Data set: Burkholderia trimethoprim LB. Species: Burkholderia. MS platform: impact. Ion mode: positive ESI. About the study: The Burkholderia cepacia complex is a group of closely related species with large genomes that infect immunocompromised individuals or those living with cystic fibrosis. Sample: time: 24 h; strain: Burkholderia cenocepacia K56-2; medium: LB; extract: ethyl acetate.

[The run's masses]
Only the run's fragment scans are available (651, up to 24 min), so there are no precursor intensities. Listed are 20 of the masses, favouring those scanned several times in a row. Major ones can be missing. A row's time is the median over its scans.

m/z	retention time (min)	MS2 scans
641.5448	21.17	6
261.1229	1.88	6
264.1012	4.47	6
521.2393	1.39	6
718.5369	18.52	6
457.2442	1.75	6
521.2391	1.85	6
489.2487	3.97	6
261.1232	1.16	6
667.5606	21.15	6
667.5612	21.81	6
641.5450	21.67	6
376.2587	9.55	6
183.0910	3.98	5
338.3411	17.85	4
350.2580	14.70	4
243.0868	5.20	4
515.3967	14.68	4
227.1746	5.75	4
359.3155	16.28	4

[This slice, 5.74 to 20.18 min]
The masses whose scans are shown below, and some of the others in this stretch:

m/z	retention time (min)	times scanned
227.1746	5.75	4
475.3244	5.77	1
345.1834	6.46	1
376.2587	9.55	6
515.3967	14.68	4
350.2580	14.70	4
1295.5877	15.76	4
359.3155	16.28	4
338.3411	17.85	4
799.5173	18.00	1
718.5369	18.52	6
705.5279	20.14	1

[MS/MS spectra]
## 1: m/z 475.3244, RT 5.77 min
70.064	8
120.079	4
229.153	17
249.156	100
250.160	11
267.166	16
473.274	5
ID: Best ion formula, uncertain: C24H44N4NaO4+. This ion alone may not settle the call.
Assigned peaks: 267.166 C12H24N2NaO3+; 70.064 C4H8N+

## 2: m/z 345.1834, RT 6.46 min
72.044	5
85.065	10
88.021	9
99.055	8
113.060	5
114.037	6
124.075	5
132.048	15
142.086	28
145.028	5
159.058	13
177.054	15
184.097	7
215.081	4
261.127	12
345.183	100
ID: Best ion formula, uncertain: C16H29N2O4S+.
Possible structures for C16H30N2O5S [M+H-H2O]+ (probability): CC(C)(C)C(=O)OCC(C)(C)C(O)C(=O)NCCC(=O)NCCS (9%); CCC(C)C(=O)SCCNC(=O)CCNC(=O)C(O)C(C)(C)CO (3%); other (88%)
Assigned peaks: 345.183 C16H29N2O4S+ precursor; 261.127 C11H21N2O3S+ (C5H8O lost); 184.097 C9H14NO3+ (C7H15NOS lost); 177.054 C10H9O3+; 159.058 C6H11N2OS+ (C10H18O3 lost); 145.028 C9H5O2+; 142.086 C7H12NO2+; 132.048 C5H10NOS+; 124.075 C7H10NO+; 114.037 C5H8NS+; 113.060 C6H9O2+; 99.055 C4H7N2O+; 88.021 C3H6NS+; 85.065 C5H9O+; 72.044 C3H6NO+

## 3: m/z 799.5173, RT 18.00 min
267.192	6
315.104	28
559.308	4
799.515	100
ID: Best ion formula, uncertain: C41H76NaO13+.
Assigned peaks: 799.515 C41H76NaO13+ precursor; 315.104 C12H20NaO8+; 267.192 C14H28NaO3+

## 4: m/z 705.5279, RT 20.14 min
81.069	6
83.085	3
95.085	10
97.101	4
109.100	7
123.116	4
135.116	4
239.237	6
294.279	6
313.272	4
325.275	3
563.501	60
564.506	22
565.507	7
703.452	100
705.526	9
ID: By mass alone: 109.100 C8H13+, 81.069 C6H9+.

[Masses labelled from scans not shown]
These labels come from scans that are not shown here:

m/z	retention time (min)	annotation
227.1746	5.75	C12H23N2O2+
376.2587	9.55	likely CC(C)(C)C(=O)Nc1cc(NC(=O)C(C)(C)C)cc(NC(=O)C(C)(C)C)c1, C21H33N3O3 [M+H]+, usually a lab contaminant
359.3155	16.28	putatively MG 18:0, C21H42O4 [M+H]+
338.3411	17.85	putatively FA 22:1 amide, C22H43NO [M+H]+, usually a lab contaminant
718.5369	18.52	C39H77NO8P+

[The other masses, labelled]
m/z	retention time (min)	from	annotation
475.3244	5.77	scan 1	tentatively C24H44N4NaO4+
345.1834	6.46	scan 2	tentatively C16H29N2O4S+
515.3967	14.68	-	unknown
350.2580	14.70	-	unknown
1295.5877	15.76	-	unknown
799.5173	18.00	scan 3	tentatively C41H76NaO13+
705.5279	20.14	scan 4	unknown